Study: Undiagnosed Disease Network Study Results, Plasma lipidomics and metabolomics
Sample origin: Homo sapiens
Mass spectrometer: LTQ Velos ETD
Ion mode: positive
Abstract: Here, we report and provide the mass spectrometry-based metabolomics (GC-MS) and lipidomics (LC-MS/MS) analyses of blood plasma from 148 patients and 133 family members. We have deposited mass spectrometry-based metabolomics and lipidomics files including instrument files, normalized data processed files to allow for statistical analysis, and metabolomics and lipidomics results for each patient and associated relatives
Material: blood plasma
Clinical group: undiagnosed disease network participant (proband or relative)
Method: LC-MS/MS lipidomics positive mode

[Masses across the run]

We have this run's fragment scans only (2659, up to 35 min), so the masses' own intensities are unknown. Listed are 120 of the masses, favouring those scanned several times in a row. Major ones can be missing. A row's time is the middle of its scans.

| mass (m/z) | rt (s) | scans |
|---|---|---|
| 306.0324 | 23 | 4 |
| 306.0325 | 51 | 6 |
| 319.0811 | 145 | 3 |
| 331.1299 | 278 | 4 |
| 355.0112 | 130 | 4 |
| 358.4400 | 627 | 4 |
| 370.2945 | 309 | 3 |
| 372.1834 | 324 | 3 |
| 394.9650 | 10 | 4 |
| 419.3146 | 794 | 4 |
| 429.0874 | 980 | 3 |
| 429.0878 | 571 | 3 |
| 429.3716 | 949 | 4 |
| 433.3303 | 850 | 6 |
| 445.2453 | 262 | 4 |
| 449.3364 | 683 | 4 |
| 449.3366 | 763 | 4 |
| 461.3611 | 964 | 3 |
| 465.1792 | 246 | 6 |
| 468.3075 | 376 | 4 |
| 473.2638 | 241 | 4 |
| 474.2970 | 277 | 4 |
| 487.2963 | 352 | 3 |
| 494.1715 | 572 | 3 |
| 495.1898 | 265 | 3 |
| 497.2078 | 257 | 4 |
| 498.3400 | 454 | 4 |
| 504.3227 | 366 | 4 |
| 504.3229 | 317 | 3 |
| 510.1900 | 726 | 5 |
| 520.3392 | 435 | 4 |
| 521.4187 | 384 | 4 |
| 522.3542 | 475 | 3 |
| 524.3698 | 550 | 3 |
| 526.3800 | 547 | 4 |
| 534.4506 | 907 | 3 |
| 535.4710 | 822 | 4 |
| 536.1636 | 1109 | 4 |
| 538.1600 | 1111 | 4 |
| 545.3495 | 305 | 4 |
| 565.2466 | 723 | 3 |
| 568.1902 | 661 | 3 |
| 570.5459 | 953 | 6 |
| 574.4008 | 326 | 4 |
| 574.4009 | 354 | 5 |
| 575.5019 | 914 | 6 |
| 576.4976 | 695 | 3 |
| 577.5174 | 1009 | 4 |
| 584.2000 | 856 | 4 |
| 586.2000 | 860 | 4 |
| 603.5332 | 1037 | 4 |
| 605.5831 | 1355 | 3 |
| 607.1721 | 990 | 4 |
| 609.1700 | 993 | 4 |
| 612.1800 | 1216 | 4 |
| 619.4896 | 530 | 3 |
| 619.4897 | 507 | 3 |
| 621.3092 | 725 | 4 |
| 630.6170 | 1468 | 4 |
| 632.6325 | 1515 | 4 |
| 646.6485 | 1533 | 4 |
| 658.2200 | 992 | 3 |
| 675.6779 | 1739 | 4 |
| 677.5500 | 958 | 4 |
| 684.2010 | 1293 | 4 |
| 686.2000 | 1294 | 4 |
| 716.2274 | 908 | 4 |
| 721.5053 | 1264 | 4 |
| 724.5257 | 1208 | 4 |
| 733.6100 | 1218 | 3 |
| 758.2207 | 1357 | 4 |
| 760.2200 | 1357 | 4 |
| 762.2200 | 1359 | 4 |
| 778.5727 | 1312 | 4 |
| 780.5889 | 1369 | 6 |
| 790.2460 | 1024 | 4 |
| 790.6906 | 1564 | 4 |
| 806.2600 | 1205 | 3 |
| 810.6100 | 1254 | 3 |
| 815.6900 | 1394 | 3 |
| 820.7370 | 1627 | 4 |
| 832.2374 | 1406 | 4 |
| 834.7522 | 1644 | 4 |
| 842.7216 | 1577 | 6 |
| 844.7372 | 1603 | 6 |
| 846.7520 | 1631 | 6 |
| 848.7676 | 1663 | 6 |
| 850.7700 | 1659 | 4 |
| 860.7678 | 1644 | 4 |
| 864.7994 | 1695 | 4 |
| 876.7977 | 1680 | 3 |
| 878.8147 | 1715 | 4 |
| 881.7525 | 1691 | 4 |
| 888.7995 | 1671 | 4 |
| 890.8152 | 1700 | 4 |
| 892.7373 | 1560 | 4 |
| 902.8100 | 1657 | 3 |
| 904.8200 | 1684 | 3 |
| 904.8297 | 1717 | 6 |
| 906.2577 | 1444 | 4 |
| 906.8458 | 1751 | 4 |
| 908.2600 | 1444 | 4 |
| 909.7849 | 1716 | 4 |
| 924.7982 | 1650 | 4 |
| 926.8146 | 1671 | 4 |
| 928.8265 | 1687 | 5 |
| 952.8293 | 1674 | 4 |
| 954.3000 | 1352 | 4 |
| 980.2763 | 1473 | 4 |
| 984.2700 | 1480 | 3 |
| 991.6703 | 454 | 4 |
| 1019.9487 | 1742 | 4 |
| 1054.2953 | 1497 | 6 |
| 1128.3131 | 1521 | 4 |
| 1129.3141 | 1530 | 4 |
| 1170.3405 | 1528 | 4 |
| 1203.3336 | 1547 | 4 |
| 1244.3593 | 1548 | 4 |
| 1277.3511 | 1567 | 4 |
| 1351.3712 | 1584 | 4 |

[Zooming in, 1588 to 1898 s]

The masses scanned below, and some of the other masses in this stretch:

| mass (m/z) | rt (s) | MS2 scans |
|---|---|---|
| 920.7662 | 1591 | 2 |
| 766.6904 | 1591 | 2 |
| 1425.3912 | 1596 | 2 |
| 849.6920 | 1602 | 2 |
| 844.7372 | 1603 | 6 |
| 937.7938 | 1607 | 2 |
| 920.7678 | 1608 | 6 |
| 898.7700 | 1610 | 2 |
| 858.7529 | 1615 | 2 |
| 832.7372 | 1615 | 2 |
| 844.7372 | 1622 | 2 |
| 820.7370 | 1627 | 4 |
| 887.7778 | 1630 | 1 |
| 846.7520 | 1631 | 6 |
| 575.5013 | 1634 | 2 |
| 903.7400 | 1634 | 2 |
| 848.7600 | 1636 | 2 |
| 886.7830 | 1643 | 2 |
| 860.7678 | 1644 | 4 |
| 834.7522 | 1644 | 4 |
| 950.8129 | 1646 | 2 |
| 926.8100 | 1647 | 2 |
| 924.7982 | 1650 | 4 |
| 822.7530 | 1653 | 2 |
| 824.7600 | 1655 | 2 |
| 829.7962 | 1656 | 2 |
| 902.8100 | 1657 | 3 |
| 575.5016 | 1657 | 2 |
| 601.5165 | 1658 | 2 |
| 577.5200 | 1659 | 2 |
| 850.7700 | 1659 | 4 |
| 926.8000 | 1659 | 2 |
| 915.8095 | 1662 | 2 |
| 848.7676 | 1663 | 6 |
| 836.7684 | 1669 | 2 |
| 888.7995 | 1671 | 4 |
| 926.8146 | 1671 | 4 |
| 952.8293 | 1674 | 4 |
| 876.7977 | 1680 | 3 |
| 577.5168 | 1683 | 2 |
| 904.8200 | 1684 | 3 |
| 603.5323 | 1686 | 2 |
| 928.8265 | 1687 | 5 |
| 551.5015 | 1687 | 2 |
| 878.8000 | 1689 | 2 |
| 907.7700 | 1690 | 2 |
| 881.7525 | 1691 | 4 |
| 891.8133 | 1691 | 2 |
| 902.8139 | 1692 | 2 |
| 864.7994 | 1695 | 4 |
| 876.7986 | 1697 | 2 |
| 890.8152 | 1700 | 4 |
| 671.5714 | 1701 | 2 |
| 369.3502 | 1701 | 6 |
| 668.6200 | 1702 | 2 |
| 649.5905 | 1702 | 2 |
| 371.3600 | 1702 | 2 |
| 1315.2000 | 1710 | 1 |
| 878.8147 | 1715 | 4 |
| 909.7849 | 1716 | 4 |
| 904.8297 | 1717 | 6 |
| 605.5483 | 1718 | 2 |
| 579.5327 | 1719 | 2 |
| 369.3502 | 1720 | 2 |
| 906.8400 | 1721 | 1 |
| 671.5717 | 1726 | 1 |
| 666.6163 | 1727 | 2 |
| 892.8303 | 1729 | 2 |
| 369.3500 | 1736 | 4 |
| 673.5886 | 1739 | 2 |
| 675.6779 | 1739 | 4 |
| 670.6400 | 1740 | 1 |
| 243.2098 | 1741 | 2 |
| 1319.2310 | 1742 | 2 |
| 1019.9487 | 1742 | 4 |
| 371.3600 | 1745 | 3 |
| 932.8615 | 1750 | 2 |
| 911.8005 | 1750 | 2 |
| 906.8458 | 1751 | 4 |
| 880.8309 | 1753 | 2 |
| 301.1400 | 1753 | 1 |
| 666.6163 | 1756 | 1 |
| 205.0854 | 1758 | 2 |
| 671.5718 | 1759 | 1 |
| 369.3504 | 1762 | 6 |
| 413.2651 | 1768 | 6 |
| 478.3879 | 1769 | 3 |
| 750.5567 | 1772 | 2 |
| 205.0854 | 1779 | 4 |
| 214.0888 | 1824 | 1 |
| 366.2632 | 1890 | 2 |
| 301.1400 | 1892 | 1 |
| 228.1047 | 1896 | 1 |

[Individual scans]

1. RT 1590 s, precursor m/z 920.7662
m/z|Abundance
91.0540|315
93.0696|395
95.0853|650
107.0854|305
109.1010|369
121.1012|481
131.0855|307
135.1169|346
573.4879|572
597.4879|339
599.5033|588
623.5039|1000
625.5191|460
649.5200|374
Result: triacylglycerol; TG 56:8; C59H98O6; [M+NH4]+.
Peaks: 649.5200: C43H69O4+ | 625.5191: C41H69O4+ | 623.5039: C41H67O4+ | 599.5033: C39H67O4+ | 597.4879: C39H65O4+ | 573.4879: C37H65O4+ | 135.1169: C10H15+ | 131.0855: C10H11+ | 121.1012: C9H13+ | 109.1010: C8H13+ | 107.0854: C8H11+ | 95.0853: C7H11+ | 93.0696: C7H9+ | 91.0540: C7H7+

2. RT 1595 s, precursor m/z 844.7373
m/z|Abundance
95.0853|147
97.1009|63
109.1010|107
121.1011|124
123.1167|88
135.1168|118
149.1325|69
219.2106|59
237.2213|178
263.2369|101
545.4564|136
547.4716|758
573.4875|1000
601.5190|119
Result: Level 3: TG 50:4 | C53H94O6 | [M+NH4]+. Sum composition; the individual chains are not resolved.
Peaks: 601.5190: C39H69O4+ | 573.4875: C37H65O4+ | 547.4716: C35H63O4+ | 545.4564: C35H61O4+ | 263.2369: C18H31O+ | 237.2213: C16H29O+ | 219.2106: C16H27+ | 149.1325: C11H17+ | 135.1168: C10H15+ | 123.1167: C9H15+ | 121.1011: C9H13+ | 109.1010: C8H13+ | 97.1009: C7H13+ | 95.0853: C7H11+

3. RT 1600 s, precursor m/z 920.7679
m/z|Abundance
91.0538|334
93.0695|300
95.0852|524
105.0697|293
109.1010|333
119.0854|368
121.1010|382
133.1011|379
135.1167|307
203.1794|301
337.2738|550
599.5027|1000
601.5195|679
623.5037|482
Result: [M+NH4]+ of TG 56:8, C59H98O6 (rule-based lipid annotation).
Peaks: 623.5037: C41H67O4+ | 601.5195: C39H69O4+ | 599.5027: C39H67O4+ | 337.2738: C21H37O3+ | 203.1794: C15H23+ | 135.1167: C10H15+ | 133.1011: C10H13+ | 121.1010: C9H13+ | 119.0854: C9H11+ | 109.1010: C8H13+ | 105.0697: C8H9+ | 95.0852: C7H11+ | 93.0695: C7H9+ | 91.0538: C7H7+

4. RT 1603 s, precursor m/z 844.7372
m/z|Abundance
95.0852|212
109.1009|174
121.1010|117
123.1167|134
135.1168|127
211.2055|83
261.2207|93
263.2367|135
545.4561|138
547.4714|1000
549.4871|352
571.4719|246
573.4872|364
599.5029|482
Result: triacylglycerol; TG 50:4; C53H94O6; [M+NH4]+.
Peaks: 599.5029: C39H67O4+ | 573.4872: C37H65O4+ | 571.4719: C37H63O4+ | 549.4871: C35H65O4+ | 547.4714: C35H63O4+ | 545.4561: C35H61O4+ | 263.2367: C18H31O+ | 261.2207: C18H29O+ | 211.2055: C14H27O+ | 135.1168: C10H15+ | 123.1167: C9H15+ | 121.1010: C9H13+ | 109.1009: C8H13+ | 95.0852: C7H11+

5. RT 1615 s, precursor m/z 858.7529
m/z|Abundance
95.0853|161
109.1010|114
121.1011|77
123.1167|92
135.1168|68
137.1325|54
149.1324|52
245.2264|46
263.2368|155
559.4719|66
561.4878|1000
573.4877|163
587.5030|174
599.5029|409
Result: [M+NH4]+ of TG 51:4, C54H96O6 (rule-based lipid annotation).
Peaks: 599.5029: C39H67O4+ | 587.5030: C38H67O4+ | 573.4877: C37H65O4+ | 561.4878: C36H65O4+ | 559.4719: C36H63O4+ | 263.2368: C18H31O+ | 245.2264: C18H29+ | 149.1324: C11H17+ | 137.1325: C10H17+ | 135.1168: C10H15+ | 123.1167: C9H15+ | 121.1011: C9H13+ | 109.1010: C8H13+ | 95.0853: C7H11+

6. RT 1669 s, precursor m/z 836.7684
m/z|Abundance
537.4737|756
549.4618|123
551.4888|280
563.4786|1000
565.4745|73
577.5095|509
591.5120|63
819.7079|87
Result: Composition C52H102NO6+; not identified further. A better scan would help confirm this.

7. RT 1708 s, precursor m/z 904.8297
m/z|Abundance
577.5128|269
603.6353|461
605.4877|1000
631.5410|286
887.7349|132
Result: Composition C57H110NO6+; not identified further. Much of the strong signal is not assigned to this ion.

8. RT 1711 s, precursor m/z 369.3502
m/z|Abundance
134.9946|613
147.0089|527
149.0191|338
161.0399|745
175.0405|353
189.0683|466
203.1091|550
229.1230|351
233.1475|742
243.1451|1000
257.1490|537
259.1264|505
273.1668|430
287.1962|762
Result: Composition C27H45+; not identified further. A better scan would help confirm this. Much of the strong signal is not assigned to this ion.

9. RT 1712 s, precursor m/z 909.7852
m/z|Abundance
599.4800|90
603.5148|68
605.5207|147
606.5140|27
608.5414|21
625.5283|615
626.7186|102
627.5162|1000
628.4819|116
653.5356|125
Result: Composition C57H106NaO6+; not identified further. A better scan would help confirm this. Much of the strong signal is not assigned to this ion.

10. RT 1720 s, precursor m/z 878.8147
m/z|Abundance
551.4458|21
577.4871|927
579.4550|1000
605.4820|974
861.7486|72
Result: Best ion formula, uncertain: C55H108NO6+. Much of the strong signal is not assigned to this ion.

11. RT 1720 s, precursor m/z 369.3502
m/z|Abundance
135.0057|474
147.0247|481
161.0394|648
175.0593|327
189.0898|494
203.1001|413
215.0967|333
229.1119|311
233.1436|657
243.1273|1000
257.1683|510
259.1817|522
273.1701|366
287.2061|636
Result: Composition C27H45+; not identified further. A better scan would help confirm this. Much of the strong signal is not assigned to this ion.

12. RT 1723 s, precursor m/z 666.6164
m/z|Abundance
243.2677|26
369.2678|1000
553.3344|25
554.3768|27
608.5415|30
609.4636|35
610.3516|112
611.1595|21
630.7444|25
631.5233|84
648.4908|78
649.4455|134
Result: Best ion formula, uncertain: C45H80NO2+. A better scan would help confirm this.

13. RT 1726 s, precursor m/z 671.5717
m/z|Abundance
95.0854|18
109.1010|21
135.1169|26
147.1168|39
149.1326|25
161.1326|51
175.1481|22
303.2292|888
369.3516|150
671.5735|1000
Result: Level 3: C45H76O2 | [M+Na]+ | CE 18:2 or isomer. The chain is known only by its carbons and double bonds.
Peaks: 671.5735: C45H76NaO2+ precursor | 369.3516: C27H45+ | 303.2292: C18H32NaO2+ | 161.1326: C12H17+

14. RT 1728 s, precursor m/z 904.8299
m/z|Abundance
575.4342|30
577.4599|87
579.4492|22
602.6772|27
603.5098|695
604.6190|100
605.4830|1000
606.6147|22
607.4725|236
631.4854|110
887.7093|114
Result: Best ion formula, uncertain: C57H110NO6+. A better scan would help confirm this. Much of the strong signal is not assigned to this ion.

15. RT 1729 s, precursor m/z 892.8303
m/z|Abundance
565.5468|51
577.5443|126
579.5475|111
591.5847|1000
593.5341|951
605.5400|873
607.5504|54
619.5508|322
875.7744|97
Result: Composition C56H110NO6+; not identified further.

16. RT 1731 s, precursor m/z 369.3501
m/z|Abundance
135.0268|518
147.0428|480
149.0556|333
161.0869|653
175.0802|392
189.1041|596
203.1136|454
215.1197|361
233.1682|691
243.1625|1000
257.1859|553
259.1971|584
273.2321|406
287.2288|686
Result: Composition C27H45+; not identified further. A better scan would help confirm this. Much of the strong signal is not assigned to this ion.

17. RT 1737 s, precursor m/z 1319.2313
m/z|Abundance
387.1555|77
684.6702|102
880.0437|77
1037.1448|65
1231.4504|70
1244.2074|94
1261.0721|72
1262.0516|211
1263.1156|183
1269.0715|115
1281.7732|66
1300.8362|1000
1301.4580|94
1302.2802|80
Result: Composition C90H160NO4+; not identified further. Another ion of the same compound would help confirm this. Much of the strong signal is not assigned to this ion.

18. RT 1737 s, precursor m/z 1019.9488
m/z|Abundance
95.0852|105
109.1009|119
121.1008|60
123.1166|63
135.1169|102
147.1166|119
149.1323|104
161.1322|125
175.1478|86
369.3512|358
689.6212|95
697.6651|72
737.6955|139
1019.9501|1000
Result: C72H123O2+; most likely C72H122O2 as [M+H]+. No structure assigned. A better scan would help confirm this. Confidence 0.71.
Structure candidates for C72H122O2 [M+H]+, most likely first: CC(C)CCCC(C)C1CCC2C3CC=C4CC(CCCCCCCCC=CCCCCCCCC(=O)OC5CCC6(C)C(=CCC7C6CCC6(C)C(C(C)CCCC(C)C)CCC76)C5)CCC4(C)C3CCC12C (0.25) | other (0.75)
Peaks: 1019.9501: C72H123O2+ precursor | 737.6955: C54H89+ | 697.6651: C51H85+ | 689.6212: C48H81O2+ | 369.3512: C27H45+ | 175.1478: C13H19+ | 161.1322: C12H17+ | 149.1323: C11H17+ | 147.1166: C11H15+ | 135.1169: C10H15+ | 123.1166: C9H15+ | 121.1008: C9H13+ | 109.1009: C8H13+ | 95.0852: C7H11+

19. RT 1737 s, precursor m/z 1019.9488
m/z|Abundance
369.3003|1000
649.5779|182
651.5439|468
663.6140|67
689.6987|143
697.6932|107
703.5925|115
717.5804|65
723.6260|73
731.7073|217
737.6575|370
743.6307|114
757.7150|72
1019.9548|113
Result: Best ion formula, uncertain: C72H123O2+. A better scan would help confirm this. Much of the strong signal is not assigned to this ion.

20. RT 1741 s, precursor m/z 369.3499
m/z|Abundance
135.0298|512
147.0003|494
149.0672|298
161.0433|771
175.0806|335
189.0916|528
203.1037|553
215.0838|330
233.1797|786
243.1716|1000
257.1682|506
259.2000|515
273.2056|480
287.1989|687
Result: Composition C27H45+; not identified further. A better scan would help confirm this. Much of the strong signal is not assigned to this ion.

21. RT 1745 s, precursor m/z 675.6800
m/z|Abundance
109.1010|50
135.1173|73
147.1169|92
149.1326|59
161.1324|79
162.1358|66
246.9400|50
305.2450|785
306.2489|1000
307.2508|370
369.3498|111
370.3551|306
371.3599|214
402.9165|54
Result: Small ions: 161.1324 C12H17+, 149.1326 C11H17+, 147.1169 C11H15+. Formula: undetermined. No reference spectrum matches.

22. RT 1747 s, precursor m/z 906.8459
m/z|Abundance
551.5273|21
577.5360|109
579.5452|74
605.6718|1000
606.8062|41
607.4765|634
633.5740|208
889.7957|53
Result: Best ion formula, uncertain: C57H112NO6+.

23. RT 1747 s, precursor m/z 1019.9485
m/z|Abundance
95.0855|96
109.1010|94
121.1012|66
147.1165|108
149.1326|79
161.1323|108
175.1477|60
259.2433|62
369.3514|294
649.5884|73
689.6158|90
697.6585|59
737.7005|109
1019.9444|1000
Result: Small ions: 161.1323 C12H17+, 149.1326 C11H17+, 147.1165 C11H15+, 121.1012 C9H13+, 109.1010 C8H13+, 95.0855 C7H11+. Formula: undetermined. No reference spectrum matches.

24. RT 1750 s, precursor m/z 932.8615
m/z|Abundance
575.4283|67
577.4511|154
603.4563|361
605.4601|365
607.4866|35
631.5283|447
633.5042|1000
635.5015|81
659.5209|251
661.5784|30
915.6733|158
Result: Composition C59H114NO6+; not identified further. A better scan would help confirm this. Much of the strong signal is not assigned to this ion.

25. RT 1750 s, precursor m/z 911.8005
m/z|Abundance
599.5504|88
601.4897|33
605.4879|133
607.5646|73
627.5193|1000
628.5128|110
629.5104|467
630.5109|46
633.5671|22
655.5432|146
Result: Composition C57H108NaO6+; not identified further. A better scan would help confirm this. Much of the strong signal is not assigned to this ion.

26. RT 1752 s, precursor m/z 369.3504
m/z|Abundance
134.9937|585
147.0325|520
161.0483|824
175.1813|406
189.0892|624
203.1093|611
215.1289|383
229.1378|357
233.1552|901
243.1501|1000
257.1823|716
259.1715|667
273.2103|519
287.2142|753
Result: Composition C27H45+; not identified further. A better scan would help confirm this. Much of the strong signal is not assigned to this ion.

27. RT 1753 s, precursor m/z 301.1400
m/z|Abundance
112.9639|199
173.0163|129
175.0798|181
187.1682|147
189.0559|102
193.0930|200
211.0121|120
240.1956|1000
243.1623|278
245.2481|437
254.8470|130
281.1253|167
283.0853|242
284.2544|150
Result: Best ion formula, uncertain: C16H22NaO4+. A better scan would help confirm this. Much of the strong signal is not assigned to this ion.

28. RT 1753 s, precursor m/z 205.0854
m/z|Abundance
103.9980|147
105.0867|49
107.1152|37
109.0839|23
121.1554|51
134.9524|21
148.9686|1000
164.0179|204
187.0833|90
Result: Composition C12H13O3+; not identified further. A better scan would help confirm this. Much of the strong signal is not assigned to this ion.

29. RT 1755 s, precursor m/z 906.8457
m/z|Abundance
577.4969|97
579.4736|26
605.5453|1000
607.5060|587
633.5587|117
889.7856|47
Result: Composition C57H112NO6+; not identified further. A better scan would help confirm this.

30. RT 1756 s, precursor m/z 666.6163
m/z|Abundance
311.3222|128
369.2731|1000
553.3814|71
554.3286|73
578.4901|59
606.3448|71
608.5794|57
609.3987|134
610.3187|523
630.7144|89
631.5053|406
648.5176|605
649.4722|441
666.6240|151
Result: Best ion formula, uncertain: C45H80NO2+. A better scan would help confirm this. Much of the strong signal is not assigned to this ion.

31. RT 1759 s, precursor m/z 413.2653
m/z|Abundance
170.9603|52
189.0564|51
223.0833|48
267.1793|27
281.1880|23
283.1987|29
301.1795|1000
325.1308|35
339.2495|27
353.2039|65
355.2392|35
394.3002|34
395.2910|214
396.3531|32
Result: Best ion formula, uncertain: C24H38NaO4+. Confidence 0.84.
Peaks: 301.1795: C19H25O3+

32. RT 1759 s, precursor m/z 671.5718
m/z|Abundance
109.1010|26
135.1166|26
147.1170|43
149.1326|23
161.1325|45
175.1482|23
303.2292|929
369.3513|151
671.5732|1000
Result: Tentatively the lipid CE 18:2 (C45H76O2, [M+Na]+). Confidence 0.58.
Peaks: 671.5732: C45H76NaO2+ precursor | 369.3513: C27H45+ | 303.2292: C18H32NaO2+ | 161.1325: C12H17+ | 147.1170: C11H15+

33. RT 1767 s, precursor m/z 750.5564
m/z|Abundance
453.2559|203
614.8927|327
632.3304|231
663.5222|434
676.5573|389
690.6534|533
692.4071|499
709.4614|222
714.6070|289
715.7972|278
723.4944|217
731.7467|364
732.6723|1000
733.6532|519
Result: Losses from the precursor: C2H2O3 to 676.5573. Formula: undetermined. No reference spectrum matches.

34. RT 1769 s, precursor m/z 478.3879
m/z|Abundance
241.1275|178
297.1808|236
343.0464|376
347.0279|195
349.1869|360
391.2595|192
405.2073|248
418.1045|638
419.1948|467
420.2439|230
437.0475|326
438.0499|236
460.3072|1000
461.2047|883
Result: Best ion formula, uncertain: C29H52NO4+. Much of the strong signal is not assigned to this ion.

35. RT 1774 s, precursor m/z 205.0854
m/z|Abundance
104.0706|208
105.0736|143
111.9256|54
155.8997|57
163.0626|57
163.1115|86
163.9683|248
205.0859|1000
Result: Best ion formula, uncertain: C12H13O3+. A better scan would help confirm this.

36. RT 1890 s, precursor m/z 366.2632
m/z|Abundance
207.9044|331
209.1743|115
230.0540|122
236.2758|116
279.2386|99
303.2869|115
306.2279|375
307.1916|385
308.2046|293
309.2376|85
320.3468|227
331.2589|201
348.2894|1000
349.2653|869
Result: Best ion formula, uncertain: C21H36NO4+. Much of the strong signal is not assigned to this ion.

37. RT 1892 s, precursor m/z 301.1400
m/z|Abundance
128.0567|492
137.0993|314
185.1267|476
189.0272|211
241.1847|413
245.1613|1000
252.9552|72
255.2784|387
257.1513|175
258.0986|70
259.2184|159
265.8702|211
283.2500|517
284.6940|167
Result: Best ion formula, uncertain: C16H22NaO4+. A better scan would help confirm this. Much of the strong signal is not assigned to this ion.

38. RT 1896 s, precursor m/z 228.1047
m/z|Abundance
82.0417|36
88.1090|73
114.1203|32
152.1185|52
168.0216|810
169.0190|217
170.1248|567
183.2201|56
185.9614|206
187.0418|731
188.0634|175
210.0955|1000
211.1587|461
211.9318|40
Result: Best ion formula, uncertain: C11H18NO2S+. Much of the strong signal is not assigned to this ion.

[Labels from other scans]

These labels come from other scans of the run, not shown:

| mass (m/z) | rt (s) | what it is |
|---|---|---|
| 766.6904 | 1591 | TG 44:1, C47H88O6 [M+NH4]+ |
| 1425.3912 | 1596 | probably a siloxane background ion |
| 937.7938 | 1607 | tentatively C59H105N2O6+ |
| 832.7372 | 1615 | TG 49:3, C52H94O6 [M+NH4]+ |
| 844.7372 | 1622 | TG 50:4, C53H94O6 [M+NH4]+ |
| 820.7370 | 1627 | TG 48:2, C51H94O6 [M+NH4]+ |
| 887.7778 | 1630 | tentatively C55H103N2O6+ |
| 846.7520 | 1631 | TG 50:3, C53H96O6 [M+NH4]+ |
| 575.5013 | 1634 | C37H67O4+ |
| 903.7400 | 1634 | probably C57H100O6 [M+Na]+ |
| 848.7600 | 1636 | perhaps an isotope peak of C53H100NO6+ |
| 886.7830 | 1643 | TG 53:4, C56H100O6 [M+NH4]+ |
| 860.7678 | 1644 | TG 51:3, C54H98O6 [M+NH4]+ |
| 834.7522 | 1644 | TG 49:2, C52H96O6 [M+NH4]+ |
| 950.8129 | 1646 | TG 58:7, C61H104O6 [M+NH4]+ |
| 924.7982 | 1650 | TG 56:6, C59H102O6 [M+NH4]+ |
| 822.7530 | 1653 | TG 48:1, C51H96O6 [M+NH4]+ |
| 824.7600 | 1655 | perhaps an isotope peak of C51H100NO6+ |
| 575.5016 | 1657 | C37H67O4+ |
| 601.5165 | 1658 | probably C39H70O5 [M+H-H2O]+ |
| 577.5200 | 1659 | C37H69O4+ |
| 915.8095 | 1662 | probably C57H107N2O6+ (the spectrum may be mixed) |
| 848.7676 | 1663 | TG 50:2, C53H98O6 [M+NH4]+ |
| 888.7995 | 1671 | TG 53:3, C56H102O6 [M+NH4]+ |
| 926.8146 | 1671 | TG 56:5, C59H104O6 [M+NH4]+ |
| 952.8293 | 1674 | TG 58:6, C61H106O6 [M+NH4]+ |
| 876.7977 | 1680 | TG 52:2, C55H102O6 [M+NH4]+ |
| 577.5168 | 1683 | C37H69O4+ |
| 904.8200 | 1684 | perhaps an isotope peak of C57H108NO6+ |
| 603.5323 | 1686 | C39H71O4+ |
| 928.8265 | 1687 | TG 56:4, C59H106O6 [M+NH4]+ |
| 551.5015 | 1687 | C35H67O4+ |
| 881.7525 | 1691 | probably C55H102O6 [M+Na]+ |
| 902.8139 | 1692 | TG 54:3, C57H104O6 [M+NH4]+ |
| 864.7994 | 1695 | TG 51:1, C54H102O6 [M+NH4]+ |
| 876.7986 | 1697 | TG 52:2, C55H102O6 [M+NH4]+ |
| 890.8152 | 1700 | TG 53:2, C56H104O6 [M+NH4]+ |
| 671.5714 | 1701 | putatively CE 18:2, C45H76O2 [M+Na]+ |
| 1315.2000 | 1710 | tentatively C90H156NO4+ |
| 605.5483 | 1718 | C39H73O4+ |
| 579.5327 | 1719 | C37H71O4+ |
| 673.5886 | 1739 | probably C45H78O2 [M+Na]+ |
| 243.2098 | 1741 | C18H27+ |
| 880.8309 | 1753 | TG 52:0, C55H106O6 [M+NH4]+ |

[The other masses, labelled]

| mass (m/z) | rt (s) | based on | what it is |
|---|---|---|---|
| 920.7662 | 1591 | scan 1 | TG 56:8, C59H98O6 [M+NH4]+ |
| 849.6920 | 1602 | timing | probably [M+Na]+ of the molecule that gives 844.7372 (TG 50:4) |
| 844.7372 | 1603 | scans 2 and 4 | TG 50:4, C53H94O6 [M+NH4]+ |
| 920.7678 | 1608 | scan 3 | TG 56:8, C59H98O6 [M+NH4]+ |
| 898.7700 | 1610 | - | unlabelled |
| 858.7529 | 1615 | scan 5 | TG 51:4, C54H96O6 [M+NH4]+ |
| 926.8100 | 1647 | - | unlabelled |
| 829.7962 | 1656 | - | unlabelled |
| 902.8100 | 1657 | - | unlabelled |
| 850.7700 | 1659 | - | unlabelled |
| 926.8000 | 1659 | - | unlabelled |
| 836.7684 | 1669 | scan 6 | probably C52H102NO6+ |
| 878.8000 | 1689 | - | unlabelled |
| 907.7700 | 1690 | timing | probably [M+Na]+ of the molecule that gives 902.8139 (TG 54:3) |
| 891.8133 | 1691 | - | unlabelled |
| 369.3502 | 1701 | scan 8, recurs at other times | probably C27H45+ (the spectrum may be mixed) (perhaps background, or a peak's tail) |
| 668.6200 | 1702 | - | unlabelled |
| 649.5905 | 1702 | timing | probably [M+H]+ of the molecule that gives 671.5714 (putatively CE 18:2) |
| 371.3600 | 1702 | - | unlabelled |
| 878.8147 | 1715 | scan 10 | tentatively C55H108NO6+ (the spectrum may be mixed) |
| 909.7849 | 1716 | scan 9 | probably C57H106NaO6+ (the spectrum may be mixed) |
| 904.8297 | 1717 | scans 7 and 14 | probably C57H110NO6+ (the spectrum may be mixed) |
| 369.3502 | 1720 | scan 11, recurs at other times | probably C27H45+ (the spectrum may be mixed) (perhaps background, or a peak's tail) |
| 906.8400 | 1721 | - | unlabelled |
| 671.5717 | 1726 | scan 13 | tentatively CE 18:2 or an isomer, C45H76O2 [M+Na]+ |
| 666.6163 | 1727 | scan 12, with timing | probably [M+NH4]+ of the molecule that gives 671.5717 (tentatively CE 18:2 or an isomer) |
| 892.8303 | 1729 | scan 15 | probably C56H110NO6+ |
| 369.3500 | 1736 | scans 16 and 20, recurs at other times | probably C27H45+ (the spectrum may be mixed) (perhaps background, or a peak's tail) |
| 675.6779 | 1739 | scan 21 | unlabelled |
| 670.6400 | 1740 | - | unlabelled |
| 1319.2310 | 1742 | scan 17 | probably C90H160NO4+ (the spectrum may be mixed) |
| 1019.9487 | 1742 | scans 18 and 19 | probably C72H122O2 [M+H]+ |
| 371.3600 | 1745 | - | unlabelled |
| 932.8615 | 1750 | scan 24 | probably C59H114NO6+ (the spectrum may be mixed) |
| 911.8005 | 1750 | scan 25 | probably C57H108NaO6+ (the spectrum may be mixed) |
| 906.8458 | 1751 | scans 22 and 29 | tentatively C57H112NO6+ |
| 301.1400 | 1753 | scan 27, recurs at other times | tentatively C16H22NaO4+ (the spectrum may be mixed) (perhaps background, or a peak's tail) |
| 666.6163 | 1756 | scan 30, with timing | probably [M+NH4]+ of the molecule that gives 671.5718 (tentatively CE 18:2) |
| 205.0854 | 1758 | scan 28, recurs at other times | probably C12H13O3+ (the spectrum may be mixed) (perhaps background, or a peak's tail) |
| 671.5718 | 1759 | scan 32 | tentatively CE 18:2, C45H76O2 [M+Na]+ |
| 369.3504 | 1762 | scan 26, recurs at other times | probably C27H45+ (the spectrum may be mixed) (perhaps background, or a peak's tail) |
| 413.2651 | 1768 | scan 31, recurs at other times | tentatively C24H38NaO4+ (perhaps background, or a peak's tail) |
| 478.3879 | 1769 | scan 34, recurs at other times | tentatively C29H52NO4+ (the spectrum may be mixed) (perhaps background, or a peak's tail) |
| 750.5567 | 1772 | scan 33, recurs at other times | unlabelled (perhaps background, or a peak's tail) |
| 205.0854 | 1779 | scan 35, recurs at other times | tentatively C12H13O3+ (perhaps background, or a peak's tail) |
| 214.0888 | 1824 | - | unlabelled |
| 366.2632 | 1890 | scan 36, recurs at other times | tentatively C21H36NO4+ (the spectrum may be mixed) (perhaps background, or a peak's tail) |
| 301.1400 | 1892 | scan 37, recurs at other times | tentatively C16H22NaO4+ (the spectrum may be mixed) (perhaps background, or a peak's tail) |
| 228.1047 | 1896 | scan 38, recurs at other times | tentatively C11H18NO2S+ (the spectrum may be mixed) (perhaps background, or a peak's tail) |

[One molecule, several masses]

- At 1603 s, 2 masses probably come from one molecule, TG 50:4 (C53H94O6): 844.7372 [M+NH4]+ and 849.6920 [M+Na]+.
- At 1692 s, 2 masses probably come from one molecule, TG 54:3 (C57H104O6): 902.8139 [M+NH4]+ and 907.7700 [M+Na]+.
- At 1701 s, 2 masses probably come from one molecule, putatively CE 18:2 (C45H76O2): 671.5714 [M+Na]+ and 649.5905 [M+H]+.
- At 1726 s, 2 masses probably come from one molecule, tentatively CE 18:2 or an isomer (C45H76O2): 671.5717 [M+Na]+ and 666.6163 [M+NH4]+.
- At 1759 s, 2 masses probably come from one molecule, tentatively CE 18:2 (C45H76O2): 671.5718 [M+Na]+ and 666.6163 [M+NH4]+.